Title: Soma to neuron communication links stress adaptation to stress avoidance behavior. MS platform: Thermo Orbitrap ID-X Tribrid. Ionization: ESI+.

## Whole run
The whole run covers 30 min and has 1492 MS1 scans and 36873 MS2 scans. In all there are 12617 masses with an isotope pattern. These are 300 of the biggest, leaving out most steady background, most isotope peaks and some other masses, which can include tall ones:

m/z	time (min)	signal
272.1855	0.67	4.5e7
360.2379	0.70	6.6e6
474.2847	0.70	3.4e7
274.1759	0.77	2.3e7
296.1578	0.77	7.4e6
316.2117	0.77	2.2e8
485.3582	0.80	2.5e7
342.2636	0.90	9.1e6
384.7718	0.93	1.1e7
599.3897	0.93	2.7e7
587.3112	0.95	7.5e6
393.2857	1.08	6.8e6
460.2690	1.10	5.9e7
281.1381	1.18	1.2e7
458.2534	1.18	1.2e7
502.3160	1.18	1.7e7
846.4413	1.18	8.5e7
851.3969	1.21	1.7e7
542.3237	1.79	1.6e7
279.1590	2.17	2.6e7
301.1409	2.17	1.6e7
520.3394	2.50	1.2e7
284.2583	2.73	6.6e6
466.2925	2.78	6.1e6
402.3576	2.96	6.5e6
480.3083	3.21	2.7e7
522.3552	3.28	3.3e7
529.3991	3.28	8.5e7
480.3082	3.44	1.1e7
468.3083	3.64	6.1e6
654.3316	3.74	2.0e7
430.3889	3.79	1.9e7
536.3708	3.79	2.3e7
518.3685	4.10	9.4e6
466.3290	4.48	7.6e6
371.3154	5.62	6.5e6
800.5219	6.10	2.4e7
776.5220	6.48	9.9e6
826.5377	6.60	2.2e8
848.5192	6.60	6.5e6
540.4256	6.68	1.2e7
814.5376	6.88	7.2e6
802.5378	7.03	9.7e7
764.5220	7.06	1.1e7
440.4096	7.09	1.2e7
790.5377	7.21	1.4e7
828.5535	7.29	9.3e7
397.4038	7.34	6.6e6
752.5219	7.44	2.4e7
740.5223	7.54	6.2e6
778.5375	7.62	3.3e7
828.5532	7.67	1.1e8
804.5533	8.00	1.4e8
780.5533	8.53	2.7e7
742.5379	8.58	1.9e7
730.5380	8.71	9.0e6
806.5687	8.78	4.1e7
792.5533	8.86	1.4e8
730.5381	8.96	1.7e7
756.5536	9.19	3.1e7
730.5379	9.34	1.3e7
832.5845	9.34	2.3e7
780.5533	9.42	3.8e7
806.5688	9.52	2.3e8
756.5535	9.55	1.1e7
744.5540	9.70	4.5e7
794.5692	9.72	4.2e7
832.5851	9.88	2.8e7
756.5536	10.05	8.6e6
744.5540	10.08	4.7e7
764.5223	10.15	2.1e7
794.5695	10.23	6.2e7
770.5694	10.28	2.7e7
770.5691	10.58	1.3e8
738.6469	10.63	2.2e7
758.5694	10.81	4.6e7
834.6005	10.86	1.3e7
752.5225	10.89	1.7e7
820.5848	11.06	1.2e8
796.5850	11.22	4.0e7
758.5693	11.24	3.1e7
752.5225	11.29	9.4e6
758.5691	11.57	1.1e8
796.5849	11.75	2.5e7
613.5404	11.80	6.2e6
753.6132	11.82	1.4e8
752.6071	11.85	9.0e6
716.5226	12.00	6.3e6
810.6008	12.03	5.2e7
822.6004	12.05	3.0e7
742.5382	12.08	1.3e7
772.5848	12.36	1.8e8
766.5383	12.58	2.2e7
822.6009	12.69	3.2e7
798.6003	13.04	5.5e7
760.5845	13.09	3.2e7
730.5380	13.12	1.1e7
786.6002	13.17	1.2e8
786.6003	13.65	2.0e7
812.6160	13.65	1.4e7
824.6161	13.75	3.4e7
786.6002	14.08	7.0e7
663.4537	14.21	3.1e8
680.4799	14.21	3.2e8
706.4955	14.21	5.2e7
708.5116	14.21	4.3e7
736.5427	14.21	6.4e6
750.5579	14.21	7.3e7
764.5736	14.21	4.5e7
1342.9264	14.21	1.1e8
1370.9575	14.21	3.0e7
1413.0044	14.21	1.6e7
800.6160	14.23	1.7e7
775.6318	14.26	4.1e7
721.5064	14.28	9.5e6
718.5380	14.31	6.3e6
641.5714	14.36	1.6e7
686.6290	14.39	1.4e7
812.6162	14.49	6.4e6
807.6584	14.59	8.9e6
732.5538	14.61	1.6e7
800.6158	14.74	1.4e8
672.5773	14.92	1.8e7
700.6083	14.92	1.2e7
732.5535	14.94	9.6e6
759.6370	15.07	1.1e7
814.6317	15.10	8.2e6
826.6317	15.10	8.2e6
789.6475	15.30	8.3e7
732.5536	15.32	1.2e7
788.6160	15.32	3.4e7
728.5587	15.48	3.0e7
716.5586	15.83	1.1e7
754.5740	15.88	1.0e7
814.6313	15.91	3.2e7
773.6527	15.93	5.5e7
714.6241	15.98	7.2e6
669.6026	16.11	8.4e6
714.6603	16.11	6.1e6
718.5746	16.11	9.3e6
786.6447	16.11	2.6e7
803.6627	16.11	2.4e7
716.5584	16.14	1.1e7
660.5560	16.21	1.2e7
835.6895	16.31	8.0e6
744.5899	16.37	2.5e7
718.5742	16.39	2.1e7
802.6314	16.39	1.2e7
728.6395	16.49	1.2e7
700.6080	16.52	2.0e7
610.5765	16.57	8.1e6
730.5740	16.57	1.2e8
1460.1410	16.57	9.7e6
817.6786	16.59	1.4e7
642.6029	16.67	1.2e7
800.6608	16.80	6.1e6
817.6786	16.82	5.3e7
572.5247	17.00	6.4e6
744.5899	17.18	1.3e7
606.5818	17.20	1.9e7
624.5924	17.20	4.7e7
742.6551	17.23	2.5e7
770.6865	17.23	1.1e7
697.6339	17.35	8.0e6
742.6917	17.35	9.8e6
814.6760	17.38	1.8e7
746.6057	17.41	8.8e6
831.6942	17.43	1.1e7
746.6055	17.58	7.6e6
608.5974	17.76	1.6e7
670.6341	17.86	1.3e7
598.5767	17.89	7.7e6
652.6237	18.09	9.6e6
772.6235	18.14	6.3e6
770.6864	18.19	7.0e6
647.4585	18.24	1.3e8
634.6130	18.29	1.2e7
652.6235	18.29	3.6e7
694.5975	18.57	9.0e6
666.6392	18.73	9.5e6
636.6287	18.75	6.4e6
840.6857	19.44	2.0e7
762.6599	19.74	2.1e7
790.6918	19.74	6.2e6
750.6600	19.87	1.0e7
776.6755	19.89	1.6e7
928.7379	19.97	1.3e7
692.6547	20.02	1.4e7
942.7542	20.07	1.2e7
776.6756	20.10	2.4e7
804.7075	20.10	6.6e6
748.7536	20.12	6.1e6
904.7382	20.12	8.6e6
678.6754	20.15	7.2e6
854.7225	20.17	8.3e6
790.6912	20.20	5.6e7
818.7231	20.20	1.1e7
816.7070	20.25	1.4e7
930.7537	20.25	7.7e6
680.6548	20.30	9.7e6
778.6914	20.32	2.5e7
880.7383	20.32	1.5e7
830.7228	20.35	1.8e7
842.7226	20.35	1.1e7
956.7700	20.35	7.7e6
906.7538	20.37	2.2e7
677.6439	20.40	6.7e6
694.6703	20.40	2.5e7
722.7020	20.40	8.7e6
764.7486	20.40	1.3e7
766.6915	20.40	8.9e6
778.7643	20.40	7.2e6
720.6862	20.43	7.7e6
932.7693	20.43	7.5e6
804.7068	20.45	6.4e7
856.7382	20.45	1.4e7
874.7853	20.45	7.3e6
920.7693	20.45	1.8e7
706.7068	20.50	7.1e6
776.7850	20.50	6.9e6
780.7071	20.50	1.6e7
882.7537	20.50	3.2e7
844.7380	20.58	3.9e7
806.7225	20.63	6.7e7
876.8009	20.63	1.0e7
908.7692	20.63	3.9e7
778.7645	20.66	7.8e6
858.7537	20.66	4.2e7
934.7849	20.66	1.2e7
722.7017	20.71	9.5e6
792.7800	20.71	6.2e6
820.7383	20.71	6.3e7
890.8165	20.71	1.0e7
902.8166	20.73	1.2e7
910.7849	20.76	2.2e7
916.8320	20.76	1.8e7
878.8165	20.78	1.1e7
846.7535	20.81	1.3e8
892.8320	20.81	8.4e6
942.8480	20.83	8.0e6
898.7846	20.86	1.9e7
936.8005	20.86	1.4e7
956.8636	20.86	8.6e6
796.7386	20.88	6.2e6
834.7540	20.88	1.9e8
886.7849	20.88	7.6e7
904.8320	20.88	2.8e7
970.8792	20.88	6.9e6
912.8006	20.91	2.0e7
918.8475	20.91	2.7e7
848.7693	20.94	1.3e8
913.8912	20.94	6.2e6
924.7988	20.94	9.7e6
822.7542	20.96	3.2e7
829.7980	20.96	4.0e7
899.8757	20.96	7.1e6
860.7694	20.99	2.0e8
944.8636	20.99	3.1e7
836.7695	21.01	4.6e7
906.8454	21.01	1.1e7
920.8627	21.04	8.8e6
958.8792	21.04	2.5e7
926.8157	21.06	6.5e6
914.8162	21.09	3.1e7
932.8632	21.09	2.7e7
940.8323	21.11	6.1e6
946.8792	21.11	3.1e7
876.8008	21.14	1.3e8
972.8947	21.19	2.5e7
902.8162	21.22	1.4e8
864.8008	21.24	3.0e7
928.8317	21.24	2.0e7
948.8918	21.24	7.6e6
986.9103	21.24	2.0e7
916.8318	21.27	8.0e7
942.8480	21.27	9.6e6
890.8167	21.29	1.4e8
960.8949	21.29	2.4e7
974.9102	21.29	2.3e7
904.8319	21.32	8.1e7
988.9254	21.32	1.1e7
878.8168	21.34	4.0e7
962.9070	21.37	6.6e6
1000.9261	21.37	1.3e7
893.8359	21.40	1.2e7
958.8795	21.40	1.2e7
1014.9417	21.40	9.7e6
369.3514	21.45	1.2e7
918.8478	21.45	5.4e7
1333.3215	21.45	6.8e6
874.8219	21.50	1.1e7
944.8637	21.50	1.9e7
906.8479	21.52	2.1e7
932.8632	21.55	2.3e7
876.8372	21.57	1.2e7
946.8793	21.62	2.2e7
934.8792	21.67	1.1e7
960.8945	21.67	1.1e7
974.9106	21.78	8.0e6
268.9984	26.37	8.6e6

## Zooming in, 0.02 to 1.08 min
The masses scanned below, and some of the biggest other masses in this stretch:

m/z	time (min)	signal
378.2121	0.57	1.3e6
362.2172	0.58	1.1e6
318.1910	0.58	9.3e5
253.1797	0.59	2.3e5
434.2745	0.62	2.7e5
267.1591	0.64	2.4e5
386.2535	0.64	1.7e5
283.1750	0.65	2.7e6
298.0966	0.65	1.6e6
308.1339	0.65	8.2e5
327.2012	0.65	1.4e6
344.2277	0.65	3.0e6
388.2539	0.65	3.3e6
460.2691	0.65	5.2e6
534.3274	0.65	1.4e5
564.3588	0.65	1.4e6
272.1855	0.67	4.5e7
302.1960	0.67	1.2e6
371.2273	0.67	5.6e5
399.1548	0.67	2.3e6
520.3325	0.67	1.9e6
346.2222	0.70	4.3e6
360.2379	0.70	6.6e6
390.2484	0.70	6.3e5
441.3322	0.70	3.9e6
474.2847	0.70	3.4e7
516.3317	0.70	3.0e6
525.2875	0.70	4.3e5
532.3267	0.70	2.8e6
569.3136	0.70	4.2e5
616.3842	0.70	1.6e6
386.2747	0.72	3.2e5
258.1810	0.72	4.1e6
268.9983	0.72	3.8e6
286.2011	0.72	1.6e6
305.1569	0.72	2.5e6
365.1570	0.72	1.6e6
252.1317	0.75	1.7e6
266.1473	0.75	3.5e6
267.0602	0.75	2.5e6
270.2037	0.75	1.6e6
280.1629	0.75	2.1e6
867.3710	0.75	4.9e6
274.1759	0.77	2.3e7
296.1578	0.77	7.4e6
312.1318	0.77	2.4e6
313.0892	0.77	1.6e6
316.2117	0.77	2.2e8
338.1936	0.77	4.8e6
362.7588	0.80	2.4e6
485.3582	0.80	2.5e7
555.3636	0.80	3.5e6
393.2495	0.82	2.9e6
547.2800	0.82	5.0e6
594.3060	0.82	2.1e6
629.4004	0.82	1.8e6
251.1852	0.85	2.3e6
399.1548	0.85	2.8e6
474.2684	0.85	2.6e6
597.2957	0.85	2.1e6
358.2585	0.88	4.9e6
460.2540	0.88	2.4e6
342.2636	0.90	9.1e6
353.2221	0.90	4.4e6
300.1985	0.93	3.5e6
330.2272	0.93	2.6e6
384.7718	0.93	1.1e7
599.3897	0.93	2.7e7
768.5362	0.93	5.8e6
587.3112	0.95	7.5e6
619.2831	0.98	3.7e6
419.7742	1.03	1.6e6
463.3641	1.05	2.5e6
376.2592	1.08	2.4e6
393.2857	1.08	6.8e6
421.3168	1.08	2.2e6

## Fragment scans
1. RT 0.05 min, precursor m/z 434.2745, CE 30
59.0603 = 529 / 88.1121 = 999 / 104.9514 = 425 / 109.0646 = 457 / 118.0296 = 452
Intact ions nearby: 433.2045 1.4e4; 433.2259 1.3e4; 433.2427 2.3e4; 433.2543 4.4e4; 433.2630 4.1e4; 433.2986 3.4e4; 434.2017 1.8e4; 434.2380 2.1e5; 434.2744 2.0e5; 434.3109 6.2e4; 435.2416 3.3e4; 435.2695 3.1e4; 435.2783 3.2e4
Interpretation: Best ion formula, uncertain: C21H40NO8+. A better scan would help confirm this. (p = 0.80) The spectrum may be mixed.
Assigned peaks: 109.0646 C7H9O+; 88.1121 C5H14N+

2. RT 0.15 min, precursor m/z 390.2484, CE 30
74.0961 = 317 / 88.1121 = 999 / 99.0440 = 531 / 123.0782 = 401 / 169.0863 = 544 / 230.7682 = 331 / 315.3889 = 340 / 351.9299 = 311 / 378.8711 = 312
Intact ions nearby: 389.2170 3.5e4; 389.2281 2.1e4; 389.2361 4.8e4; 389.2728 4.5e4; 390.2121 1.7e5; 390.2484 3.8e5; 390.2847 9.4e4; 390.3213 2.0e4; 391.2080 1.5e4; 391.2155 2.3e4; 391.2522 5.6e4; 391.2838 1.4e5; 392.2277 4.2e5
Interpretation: Best ion formula, uncertain: C19H36NO7+. (p = 0.62).
Assigned peaks: 169.0863 C9H13O3+; 99.0440 C5H7O2+; 88.1121 C5H14N+; 74.0961 C4H12N+

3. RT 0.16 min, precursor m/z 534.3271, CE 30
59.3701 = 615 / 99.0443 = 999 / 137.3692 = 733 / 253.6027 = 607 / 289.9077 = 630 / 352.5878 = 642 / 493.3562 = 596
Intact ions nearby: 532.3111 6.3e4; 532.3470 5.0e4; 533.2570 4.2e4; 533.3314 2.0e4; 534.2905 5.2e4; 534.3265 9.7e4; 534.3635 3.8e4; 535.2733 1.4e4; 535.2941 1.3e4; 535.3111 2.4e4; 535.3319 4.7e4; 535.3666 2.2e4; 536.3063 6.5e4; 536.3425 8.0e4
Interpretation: Best ion formula, uncertain: C26H48NO10+. Much of the strong signal is not assigned to this ion.

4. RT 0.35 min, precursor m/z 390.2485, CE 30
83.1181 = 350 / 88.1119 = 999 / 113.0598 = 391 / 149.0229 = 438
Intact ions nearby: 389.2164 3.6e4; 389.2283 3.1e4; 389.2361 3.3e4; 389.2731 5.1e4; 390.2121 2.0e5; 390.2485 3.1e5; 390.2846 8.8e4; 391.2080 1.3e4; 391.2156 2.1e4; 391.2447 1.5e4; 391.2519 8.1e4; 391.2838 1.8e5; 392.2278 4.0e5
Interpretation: Best ion formula, uncertain: C19H36NO7+. (p = 0.51).
Assigned peaks: 149.0229 C8H5O3+; 113.0598 C6H9O2+; 88.1119 C5H14N+

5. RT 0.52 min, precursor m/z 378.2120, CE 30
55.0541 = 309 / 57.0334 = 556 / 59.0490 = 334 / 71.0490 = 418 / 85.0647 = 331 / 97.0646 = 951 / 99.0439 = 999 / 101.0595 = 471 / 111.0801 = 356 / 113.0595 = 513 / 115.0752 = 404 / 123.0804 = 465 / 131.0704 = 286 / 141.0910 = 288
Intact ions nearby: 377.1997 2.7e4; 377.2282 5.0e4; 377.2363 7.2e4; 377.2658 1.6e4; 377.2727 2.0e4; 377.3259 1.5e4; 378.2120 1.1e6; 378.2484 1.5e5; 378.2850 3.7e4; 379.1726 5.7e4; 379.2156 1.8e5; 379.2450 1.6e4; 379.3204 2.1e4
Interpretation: Best ion formula, uncertain: C17H32NO8+. (p = 0.60).
Assigned peaks: 141.0910 C8H13O2+; 131.0704 C6H11O3+; 123.0804 C8H11O+; 115.0752 C6H11O2+; 113.0595 C6H9O2+; 111.0801 C7H11O+; 101.0595 C5H9O2+; 99.0439 C5H7O2+; 97.0646 C6H9O+; 85.0647 C5H9O+; 71.0490 C4H7O+; 59.0490 C3H7O+; 57.0334 C3H5O+; 55.0541 C4H7+

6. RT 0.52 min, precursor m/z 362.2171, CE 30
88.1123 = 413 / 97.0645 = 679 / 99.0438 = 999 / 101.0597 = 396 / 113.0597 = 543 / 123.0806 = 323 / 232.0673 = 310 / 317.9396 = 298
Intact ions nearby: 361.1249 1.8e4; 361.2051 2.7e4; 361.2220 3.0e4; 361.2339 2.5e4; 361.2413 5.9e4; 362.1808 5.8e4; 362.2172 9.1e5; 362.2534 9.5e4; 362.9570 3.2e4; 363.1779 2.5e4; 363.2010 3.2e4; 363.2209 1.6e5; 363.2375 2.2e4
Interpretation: The ion is C17H32NO7+. (p = 0.97).
Assigned peaks: 123.0806 C8H11O+; 113.0597 C6H9O2+; 101.0597 C5H9O2+; 99.0438 C5H7O2+; 97.0645 C6H9O+

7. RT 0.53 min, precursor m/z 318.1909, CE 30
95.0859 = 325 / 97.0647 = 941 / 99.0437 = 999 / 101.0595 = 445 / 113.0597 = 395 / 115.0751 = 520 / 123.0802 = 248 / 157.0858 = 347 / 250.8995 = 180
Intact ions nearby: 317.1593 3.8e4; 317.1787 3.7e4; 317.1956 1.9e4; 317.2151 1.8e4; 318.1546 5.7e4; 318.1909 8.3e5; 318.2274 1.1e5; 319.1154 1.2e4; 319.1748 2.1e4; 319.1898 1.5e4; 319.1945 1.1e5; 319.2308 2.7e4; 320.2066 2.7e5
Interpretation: Best ion formula, uncertain: C15H28NO6+. (p = 0.87).
Assigned peaks: 157.0858 C8H13O3+; 123.0802 C8H11O+; 115.0751 C6H11O2+; 113.0597 C6H9O2+; 101.0595 C5H9O2+; 99.0437 C5H7O2+; 97.0647 C6H9O+; 95.0859 C7H11+

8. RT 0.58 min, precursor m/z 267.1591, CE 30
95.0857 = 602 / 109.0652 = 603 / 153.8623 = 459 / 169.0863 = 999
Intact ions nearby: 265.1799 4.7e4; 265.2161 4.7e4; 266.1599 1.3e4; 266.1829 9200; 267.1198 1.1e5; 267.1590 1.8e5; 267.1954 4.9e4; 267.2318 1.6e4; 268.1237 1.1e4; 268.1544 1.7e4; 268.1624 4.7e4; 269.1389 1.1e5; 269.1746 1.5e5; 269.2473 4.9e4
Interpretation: The ion is C15H23O4+. (p = 0.99).
Assigned peaks: 169.0863 C9H13O3+ loss of C6H10O; 109.0652 C7H9O+; 95.0857 C7H11+
Possible structures for C15H22O4 [M+H]+ (probability): Sambucinol, CC1=CC23OC4C(O)CC(C)(C4(CO)O2)C3(C)CC1, p=21%; other, p=79%

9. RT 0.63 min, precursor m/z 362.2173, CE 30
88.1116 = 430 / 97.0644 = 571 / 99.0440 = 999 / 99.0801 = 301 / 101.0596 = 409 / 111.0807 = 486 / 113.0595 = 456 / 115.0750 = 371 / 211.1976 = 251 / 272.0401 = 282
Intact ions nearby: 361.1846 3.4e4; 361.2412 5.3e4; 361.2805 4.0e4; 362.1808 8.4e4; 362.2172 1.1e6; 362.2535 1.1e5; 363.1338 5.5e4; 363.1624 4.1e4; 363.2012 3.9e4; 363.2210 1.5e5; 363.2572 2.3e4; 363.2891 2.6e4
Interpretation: The ion is C17H32NO7+. (p = 0.97).
Assigned peaks: 115.0750 C6H11O2+; 113.0595 C6H9O2+; 111.0807 C7H11O+; 101.0596 C5H9O2+; 99.0801 C6H11O+; 99.0440 C5H7O2+; 97.0644 C6H9O+

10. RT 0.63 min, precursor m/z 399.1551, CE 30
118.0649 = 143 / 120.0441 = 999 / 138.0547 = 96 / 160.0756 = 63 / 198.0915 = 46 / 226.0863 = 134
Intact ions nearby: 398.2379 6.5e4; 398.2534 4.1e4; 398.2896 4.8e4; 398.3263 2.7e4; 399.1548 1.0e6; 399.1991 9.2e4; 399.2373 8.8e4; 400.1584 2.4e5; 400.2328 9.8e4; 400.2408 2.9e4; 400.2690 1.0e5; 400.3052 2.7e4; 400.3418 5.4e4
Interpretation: Tentatively Nc1ccccc1C(=O)OCC1OC(n2ccc3ccccc32)C(O)C(O)C1O (C21H22N2O6, [M+H]+). (p = 0.66).
Assigned peaks: 226.0863 C14H12NO2+; 198.0915 C13H12NO+; 160.0756 C10H10NO+; 138.0547 C7H8NO2+; 120.0441 C7H6NO+; 118.0649 C8H8N+
Possible structures for C21H22N2O6 [M+H]+ (probability): Nc1ccccc1C(=O)OCC1OC(n2ccc3ccccc32)C(O)C(O)C1O, p=66%; other, p=34%

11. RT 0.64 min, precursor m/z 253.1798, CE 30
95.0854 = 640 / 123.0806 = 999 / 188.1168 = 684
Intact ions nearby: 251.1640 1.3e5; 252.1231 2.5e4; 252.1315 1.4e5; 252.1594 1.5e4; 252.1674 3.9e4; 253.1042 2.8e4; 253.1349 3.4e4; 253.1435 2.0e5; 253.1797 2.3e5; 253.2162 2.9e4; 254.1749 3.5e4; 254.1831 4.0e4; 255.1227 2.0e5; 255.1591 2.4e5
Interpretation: The ion is C15H25O3+. (p = 0.99).
Assigned peaks: 123.0806 C8H11O+; 95.0854 C7H11+
Possible structures for C15H24O3 [M+H]+ (probability): Illudosin, CC(C=O)=C1C(O)CC1(C)C1CC(C)(C)CC1O, p=13%; other, p=87%

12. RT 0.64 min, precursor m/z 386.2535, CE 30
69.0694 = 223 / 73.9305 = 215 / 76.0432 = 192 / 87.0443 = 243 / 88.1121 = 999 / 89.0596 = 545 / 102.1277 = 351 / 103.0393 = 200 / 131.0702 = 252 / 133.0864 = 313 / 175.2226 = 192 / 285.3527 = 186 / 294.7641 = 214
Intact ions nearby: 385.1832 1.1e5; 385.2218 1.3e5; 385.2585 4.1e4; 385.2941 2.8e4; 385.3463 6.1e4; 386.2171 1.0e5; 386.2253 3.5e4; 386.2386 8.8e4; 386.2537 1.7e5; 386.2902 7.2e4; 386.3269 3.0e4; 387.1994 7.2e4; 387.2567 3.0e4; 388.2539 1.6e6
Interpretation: Best ion formula, uncertain: C20H36NO6+. (p = 0.79) The spectrum may be mixed.
Assigned peaks: 133.0864 C6H13O3+; 131.0702 C6H11O3+; 103.0393 C4H7O3+; 102.1277 C6H16N+; 89.0596 C4H9O2+; 88.1121 C5H14N+; 87.0443 C4H7O2+; 69.0694 C5H9+
Possible structures (probability): 19-oxo-1,4,7,10,13-pentaoxacyclotetracosane-18-carbonitrile, N#CC1CCCCOCCOCCOCCOCCOCCCCCC1=O as [M+H]+, p=7%; Platenolide A, CCC1CC(C)C(=O)C=CC=CCC(C)OC(=O)CC(O)C(OC)C1O as [M+NH4]+, p=3%; other, p=90%

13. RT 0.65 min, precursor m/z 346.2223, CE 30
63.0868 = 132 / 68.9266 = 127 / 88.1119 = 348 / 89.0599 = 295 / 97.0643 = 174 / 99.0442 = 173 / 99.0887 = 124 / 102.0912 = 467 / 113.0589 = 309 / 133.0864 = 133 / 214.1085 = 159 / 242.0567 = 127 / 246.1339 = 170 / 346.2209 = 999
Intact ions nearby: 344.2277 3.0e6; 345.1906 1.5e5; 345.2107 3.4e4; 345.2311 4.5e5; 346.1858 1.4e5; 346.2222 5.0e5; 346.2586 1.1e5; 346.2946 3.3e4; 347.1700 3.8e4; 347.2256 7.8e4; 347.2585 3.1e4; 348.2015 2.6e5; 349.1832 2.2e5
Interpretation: Best ion formula, uncertain: C17H32NO6+. A better scan would help confirm this. (p = 0.71).
Assigned peaks: 346.2209 precursor; 246.1339 C11H20NO5+; 133.0864 C6H13O3+; 113.0589 C6H9O2+; 102.0912 C5H12NO+; 99.0442 C5H7O2+; 97.0643 C6H9O+; 89.0599 C4H9O2+; 88.1119 C5H14N+

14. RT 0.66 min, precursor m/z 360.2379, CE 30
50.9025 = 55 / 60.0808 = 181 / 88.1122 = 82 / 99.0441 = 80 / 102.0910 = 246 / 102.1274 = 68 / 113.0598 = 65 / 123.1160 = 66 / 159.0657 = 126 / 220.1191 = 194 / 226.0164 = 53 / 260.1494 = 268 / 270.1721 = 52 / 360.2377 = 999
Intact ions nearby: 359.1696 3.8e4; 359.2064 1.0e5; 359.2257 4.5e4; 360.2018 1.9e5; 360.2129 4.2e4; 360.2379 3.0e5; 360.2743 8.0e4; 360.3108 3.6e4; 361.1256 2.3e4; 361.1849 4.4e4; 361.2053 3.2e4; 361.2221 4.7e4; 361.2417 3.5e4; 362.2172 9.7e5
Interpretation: The ion is C18H34NO6+. (p = 0.98).
Assigned peaks: 360.2377 precursor; 260.1494 C12H22NO5+; 159.0657 C7H11O4+; 123.1160 C9H15+; 113.0598 C6H9O2+; 102.1274 C6H16N+; 102.0910 C5H12NO+; 99.0441 C5H7O2+; 88.1122 C5H14N+; 60.0808 C3H10N+

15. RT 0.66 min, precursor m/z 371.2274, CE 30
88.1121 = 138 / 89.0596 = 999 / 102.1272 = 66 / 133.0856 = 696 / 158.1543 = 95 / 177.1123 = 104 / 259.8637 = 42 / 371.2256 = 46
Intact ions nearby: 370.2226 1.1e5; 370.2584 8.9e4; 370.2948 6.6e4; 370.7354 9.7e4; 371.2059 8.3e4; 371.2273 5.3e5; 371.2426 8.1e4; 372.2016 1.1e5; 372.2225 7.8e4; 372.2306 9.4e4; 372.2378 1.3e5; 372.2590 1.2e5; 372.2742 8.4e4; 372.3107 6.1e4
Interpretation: [M+H]+ of C16H34O9, probably Octaethylene glycol, OCCOCCOCCOCCOCCOCCOCCOCCO. (p = 0.90). Likely class: Organooxygen compounds.
Assigned peaks: 371.2256 precursor; 177.1123 C8H17O4+; 133.0856 C6H13O3+; 89.0596 C4H9O2+
Possible structures for C16H34O9 [M+H]+ (probability): Octaethylene glycol, OCCOCCOCCOCCOCCOCCOCCOCCO, p=90%; other, p=10%

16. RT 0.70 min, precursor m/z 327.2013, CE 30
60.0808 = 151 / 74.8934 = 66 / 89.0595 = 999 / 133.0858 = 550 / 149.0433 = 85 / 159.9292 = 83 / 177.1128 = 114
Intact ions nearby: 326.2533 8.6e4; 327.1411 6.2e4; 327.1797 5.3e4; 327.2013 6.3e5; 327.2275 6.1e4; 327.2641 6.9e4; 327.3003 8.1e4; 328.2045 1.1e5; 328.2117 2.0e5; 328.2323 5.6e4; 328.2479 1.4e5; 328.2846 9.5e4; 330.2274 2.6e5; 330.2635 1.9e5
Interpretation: C14H30O8, seen as [M+H]+; assigned to heptaethylene glycol, OCCOCCOCCOCCOCCOCCOCCO. (p = 0.95). Likely class: Organooxygen compounds.
Assigned peaks: 177.1128 C8H17O4+; 149.0433 C5H9O5+; 133.0858 C6H13O3+; 89.0595 C4H9O2+
Possible structures for C14H30O8 [M+H]+ (probability): heptaethylene glycol, OCCOCCOCCOCCOCCOCCOCCO, p=95%; other, p=5%

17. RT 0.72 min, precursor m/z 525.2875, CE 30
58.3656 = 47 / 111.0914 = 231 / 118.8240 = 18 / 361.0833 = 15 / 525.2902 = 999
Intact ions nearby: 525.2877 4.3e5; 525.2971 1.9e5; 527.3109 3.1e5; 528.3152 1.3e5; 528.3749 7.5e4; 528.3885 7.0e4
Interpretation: Best ion formula, uncertain: C22H46NaO12+. Another ion of the same compound would help confirm this.

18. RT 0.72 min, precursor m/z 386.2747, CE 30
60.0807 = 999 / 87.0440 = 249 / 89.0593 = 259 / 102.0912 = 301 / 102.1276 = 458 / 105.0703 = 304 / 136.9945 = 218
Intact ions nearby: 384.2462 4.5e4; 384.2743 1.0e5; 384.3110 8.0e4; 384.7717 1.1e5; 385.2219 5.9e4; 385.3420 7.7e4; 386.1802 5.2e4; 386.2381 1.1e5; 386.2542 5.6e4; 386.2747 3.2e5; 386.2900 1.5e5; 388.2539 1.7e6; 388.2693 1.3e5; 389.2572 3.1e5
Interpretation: Fragments with one fitting formula: 102.1276 C6H16N+, 102.0912 C5H12NO+, 89.0593 C4H9O2+, 87.0440 C4H7O2+, 60.0807 C3H10N+. Commonly read as 89.0593 (polyethylene glycol unit), though other structures fit. The spectrum may be mixed.

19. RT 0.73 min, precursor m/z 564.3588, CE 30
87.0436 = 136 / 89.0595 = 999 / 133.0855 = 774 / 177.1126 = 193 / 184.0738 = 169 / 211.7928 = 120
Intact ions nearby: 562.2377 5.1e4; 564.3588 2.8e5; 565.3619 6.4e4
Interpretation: C24H50O13, seen as [M+NH4]+; assigned to dodecaethylene glycol, OCCOCCOCCOCCOCCOCCOCCOCCOCCOCCOCCOCCO. (p = 0.96). Likely class: Organooxygen compounds.
Assigned peaks: 177.1126 C8H17O4+; 133.0855 C6H13O3+; 89.0595 C4H9O2+; 87.0436 C4H7O2+
Possible structures for C24H50O13 [M+NH4]+ (probability): dodecaethylene glycol, OCCOCCOCCOCCOCCOCCOCCOCCOCCOCCOCCOCCO, p=96%; other, p=4%

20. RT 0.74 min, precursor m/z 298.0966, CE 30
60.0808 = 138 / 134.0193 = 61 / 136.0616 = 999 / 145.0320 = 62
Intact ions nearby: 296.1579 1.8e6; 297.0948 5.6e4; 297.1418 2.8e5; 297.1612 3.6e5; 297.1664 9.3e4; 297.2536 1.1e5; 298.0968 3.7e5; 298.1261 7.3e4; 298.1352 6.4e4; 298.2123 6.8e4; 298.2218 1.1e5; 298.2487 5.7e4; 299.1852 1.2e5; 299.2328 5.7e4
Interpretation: C11H15N5O3S, seen as [M+H]+; assigned to 5'-methylthioadenosine, CSCC1OC(n2cnc3c(N)ncnc32)C(O)C1O. (p = 0.92). Likely class: 5'-deoxyribonucleosides.
Assigned peaks: 145.0320 C6H9O2S+; 136.0616 C5H6N5+ protonated adenine; 60.0808 C3H10N+
Possible structures for C11H15N5O3S [M+H]+ (probability): 5'-methylthioadenosine, CSCC1OC(n2cnc3c(N)ncnc32)C(O)C1O, p=92%; other, p=8%

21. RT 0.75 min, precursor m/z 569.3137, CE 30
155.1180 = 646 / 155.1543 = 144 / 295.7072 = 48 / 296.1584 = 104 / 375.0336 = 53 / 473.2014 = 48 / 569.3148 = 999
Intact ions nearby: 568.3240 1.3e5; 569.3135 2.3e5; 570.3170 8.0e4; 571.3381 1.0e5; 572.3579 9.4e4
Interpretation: The ion is C24H50NaO13+. Another ion of the same compound would help confirm this.

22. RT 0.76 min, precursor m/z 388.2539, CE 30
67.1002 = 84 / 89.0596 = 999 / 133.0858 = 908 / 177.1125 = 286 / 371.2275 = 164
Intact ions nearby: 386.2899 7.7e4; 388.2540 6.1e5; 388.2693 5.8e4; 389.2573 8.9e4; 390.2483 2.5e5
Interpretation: Elutes with scan 15, and together they fit one molecule, C16H34O9, as [M+H]+ there and [M+NH4]+ here. C16H34O9, seen as [M+NH4]+; assigned to Octaethylene glycol, OCCOCCOCCOCCOCCOCCOCCOCCO. (p = 0.92). Likely class: Organooxygen compounds.
Assigned peaks: 371.2275 C16H35O9+ loss of NH3; 177.1125 C8H17O4+; 133.0858 C6H13O3+; 89.0596 C4H9O2+
Possible structures for C16H34O9 [M+NH4]+ (probability): Octaethylene glycol, OCCOCCOCCOCCOCCOCCOCCOCCO, p=92%; other, p=8%

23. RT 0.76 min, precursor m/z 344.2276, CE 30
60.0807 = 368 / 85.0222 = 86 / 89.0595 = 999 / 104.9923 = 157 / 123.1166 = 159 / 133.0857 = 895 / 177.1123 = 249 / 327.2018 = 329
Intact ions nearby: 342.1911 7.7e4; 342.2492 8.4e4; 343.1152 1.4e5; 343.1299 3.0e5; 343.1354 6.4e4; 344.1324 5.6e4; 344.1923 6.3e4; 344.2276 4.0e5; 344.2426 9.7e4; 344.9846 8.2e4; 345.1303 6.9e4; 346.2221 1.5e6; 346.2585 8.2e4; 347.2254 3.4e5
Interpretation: Comes out with scan 16, and together they fit one molecule, C14H30O8, as [M+H]+ there and [M+NH4]+ here. The ion is then C14H34NO8+.
Assigned peaks: 177.1123 C8H17O4+; 133.0857 C6H13O3+; 123.1166 C9H15+; 89.0595 C4H9O2+

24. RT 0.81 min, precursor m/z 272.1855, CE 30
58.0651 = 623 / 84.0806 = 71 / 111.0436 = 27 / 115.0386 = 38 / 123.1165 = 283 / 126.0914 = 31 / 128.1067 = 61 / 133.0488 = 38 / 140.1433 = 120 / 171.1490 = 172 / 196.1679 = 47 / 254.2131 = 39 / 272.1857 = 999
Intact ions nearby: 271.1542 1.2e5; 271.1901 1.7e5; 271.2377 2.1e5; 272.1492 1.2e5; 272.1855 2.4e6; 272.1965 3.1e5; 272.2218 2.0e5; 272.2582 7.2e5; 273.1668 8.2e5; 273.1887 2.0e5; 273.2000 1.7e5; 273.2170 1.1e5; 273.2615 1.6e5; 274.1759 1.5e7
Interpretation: Likely formula C14H25NO4 ([M+H]+, ion C14H26NO4+). (p = 0.94). Likely class: Fatty Acyls.
Assigned peaks: 272.1857 precursor; 140.1433 C9H18N+; 133.0488 C5H9O4+; 128.1067 C7H14NO+; 126.0914 C7H12NO+; 123.1165 C9H15+; 115.0386 C5H7O3+; 111.0436 C6H7O2+; 84.0806 C5H10N+; 58.0651 C3H8N+
Possible structures for C14H25NO4 [M+H]+ (probability): COC(=O)CCC(=O)OC1CC(C)(C)NC(C)(C)C1, p=25%; CC1(C)CC(OC(=O)CCCC(=O)O)CC(C)(C)N1, p=23%; CC(CC(=O)OC1CC(C)(C)NC(C)(C)C1)C(=O)O, p=4%; other, p=48%

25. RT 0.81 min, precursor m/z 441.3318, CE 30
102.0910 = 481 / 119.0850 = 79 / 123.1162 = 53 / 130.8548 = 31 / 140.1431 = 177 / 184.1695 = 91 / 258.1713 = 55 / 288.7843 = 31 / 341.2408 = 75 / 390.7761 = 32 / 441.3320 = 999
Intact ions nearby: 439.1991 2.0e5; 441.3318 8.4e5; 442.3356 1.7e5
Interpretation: Likely formula C24H44N2O5 ([M+H]+, ion C24H45N2O5+). (p = 0.97). Likely class: Piperidines.
Assigned peaks: 441.3320 precursor; 184.1695 C11H22NO+; 140.1431 C9H18N+; 123.1162 C9H15+; 119.0850 C9H11+; 102.0910 C5H12NO+
Possible structures for C24H44N2O5 [M+H]+ (probability): CC1(C)CC(OC(=O)CCC(=O)OC2CC(C)(C)N(CCO)C(C)(C)C2)CC(C)(C)N1 (in silico), p=12%; other, p=88%

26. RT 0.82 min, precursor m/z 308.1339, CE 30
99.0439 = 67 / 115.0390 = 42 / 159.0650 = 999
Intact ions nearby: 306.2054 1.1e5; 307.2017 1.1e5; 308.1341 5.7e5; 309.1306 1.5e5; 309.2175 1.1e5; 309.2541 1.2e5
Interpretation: Likely formula C12H18O8 ([M+NH4]+, ion C12H22NO8+). (p = 0.99).
Assigned peaks: 159.0650 C7H11O4+; 115.0390 C5H7O3+; 99.0439 C5H7O2+
Possible structures for C12H18O8 [M+NH4]+ (probability): 2,3-diacetyloxypropyl 2-acetyloxypropanoate, CC(=O)OCC(COC(=O)C(C)OC(C)=O)OC(C)=O, p=11%; 2-(3-acetyloxypropanoyloxy)ethyl 3-acetyloxypropanoate, CC(=O)OCCC(=O)OCCOC(=O)CCOC(C)=O, p=8%; CC(=O)OCC(COC(C)=O)OC(=O)C(C)OC(C)=O (in silico), p=3%; 5-(1,3-diacetyloxypropan-2-yloxy)-5-oxopentanoic acid, CC(=O)OCC(COC(C)=O)OC(=O)CCCC(=O)O, p=3%; other, p=75%

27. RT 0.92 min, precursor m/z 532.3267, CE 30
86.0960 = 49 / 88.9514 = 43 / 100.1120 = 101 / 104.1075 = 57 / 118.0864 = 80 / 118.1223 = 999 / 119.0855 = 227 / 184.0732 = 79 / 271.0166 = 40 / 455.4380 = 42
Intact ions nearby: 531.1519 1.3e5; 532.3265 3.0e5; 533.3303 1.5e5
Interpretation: Best ion formula, uncertain: C30H46NO7+. Another ion of the same compound would help confirm this. (p = 0.71).
Assigned peaks: 119.0855 C9H11+; 118.1223 C6H16NO+; 118.0864 C5H12NO2+; 104.1075 C5H14NO+; 100.1120 C6H14N+; 86.0960 C5H12N+

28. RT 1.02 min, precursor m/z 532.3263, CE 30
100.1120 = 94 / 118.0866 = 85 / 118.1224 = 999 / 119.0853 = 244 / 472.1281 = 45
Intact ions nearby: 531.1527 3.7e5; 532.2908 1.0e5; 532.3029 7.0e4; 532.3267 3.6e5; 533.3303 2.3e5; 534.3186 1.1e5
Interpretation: Best ion formula, uncertain: C30H46NO7+. Another ion of the same compound would help confirm this. (p = 0.69).
Assigned peaks: 119.0853 C9H11+; 118.1224 C6H16NO+; 118.0866 C5H12NO2+; 100.1120 C6H14N+

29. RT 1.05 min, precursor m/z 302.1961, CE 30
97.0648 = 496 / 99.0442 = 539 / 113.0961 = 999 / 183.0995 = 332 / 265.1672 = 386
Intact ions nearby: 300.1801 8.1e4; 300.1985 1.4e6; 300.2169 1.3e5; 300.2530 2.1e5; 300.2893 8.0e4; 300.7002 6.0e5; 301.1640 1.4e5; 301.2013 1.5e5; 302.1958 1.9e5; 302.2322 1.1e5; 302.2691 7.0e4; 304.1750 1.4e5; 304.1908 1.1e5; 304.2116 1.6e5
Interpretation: The ion is C15H28NO5+. (p = 0.93).
Assigned peaks: 265.1672 C15H23NO3+•; 113.0961 C7H13O+; 99.0442 C5H7O2+; 97.0648 C6H9O+

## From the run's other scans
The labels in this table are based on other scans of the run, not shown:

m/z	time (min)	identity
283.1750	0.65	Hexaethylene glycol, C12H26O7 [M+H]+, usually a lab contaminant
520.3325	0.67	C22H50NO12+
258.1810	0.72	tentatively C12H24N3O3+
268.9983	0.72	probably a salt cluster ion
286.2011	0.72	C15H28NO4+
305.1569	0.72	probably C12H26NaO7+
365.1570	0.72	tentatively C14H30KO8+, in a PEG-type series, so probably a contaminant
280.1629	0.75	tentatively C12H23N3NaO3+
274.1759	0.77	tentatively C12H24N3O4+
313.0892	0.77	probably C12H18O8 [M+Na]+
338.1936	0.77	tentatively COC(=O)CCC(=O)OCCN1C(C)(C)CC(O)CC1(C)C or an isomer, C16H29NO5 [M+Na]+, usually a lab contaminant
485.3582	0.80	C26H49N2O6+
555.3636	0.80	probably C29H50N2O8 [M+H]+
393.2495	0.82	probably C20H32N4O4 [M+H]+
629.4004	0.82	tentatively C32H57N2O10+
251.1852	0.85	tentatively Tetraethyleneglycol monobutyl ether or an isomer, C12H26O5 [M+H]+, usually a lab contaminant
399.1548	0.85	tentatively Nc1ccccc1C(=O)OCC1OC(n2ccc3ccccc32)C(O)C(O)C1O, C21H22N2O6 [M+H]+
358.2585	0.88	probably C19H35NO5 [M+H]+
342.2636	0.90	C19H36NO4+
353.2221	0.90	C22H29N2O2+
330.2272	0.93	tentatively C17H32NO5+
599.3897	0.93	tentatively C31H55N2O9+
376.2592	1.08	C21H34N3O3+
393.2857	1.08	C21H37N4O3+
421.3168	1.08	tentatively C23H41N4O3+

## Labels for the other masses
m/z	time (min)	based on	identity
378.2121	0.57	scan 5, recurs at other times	tentatively C17H32NO8+ (perhaps background, or a peak's tail)
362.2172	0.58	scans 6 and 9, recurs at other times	C17H32NO7+ (perhaps background, or a peak's tail)
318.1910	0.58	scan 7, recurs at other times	tentatively C15H28NO6+ (perhaps background, or a peak's tail)
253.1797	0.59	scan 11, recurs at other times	C15H25O3+ (perhaps background, or a peak's tail)
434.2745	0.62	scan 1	tentatively C21H40NO8+ (the spectrum may be mixed)
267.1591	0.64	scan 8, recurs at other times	C15H23O4+ (perhaps background, or a peak's tail)
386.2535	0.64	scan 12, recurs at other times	tentatively C20H36NO6+ (the spectrum may be mixed) (perhaps background, or a peak's tail)
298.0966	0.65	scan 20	5'-methylthioadenosine, C11H15N5O3S [M+H]+
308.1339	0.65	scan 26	probably C12H18O8 [M+NH4]+
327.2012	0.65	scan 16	heptaethylene glycol, C14H30O8 [M+H]+, usually a lab contaminant
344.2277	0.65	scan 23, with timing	probably [M+NH4]+ of the molecule that gives 327.2012 (heptaethylene glycol), usually a lab contaminant
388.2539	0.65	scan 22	Octaethylene glycol, C16H34O9 [M+NH4]+, usually a lab contaminant
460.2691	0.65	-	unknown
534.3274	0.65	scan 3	tentatively C26H48NO10+ (the spectrum may be mixed)
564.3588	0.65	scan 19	dodecaethylene glycol, C24H50O13 [M+NH4]+, usually a lab contaminant
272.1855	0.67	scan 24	probably C14H25NO4 [M+H]+
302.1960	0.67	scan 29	C15H28NO5+
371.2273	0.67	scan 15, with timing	probably [M+H]+ of the molecule that gives 388.2539 (Octaethylene glycol), usually a lab contaminant
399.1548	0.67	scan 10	tentatively Nc1ccccc1C(=O)OCC1OC(n2ccc3ccccc32)C(O)C(O)C1O, C21H22N2O6 [M+H]+
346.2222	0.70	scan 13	tentatively C17H32NO6+
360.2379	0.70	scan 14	C18H34NO6+
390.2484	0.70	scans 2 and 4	tentatively C19H36NO7+
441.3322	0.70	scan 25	probably C24H44N2O5 [M+H]+
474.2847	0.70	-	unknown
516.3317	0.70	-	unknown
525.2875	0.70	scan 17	tentatively C22H46NaO12+
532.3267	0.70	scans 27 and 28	tentatively C30H46NO7+
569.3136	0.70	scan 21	probably C24H50NaO13+
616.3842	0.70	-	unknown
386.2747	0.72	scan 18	unknown
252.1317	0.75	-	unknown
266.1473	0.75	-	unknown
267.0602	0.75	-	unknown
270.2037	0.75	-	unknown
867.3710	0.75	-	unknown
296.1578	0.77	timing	probably [M+Na]+ of the molecule that gives 274.1759 (tentatively C12H23N3O4)
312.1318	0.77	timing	probably [M+K]+ of the molecule that gives 274.1759 (tentatively C12H23N3O4)
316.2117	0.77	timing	probably [M+H]+ of the molecule that gives 338.1936 (tentatively COC(=O)CCC(=O)OCCN1C(C)(C)CC(O)CC1(C)C or an isomer), usually a lab contaminant
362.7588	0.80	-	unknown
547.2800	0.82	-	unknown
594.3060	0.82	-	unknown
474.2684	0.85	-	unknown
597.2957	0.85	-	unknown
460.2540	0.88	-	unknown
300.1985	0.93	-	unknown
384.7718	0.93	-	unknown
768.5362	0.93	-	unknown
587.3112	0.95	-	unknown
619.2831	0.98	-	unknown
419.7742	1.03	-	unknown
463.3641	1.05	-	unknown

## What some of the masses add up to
- At 0.65 min, 2 masses probably come from one molecule, Octaethylene glycol (C16H34O9), usually a lab contaminant: 388.2539 [M+NH4]+ and 371.2273 [M+H]+.
- At 0.65 min, 2 masses probably come from one molecule, heptaethylene glycol (C14H30O8), usually a lab contaminant: 327.2012 [M+H]+ and 344.2277 [M+NH4]+.
- At 0.77 min, 2 masses probably come from one molecule, tentatively COC(=O)CCC(=O)OCCN1C(C)(C)CC(O)CC1(C)C or an isomer (C16H29NO5), usually a lab contaminant: 338.1936 [M+Na]+ and 316.2117 [M+H]+.
- At 0.77 min, 3 masses probably come from one molecule, C12H23N3O4: 274.1759 [M+H]+, 296.1578 [M+Na]+ and 312.1318 [M+K]+.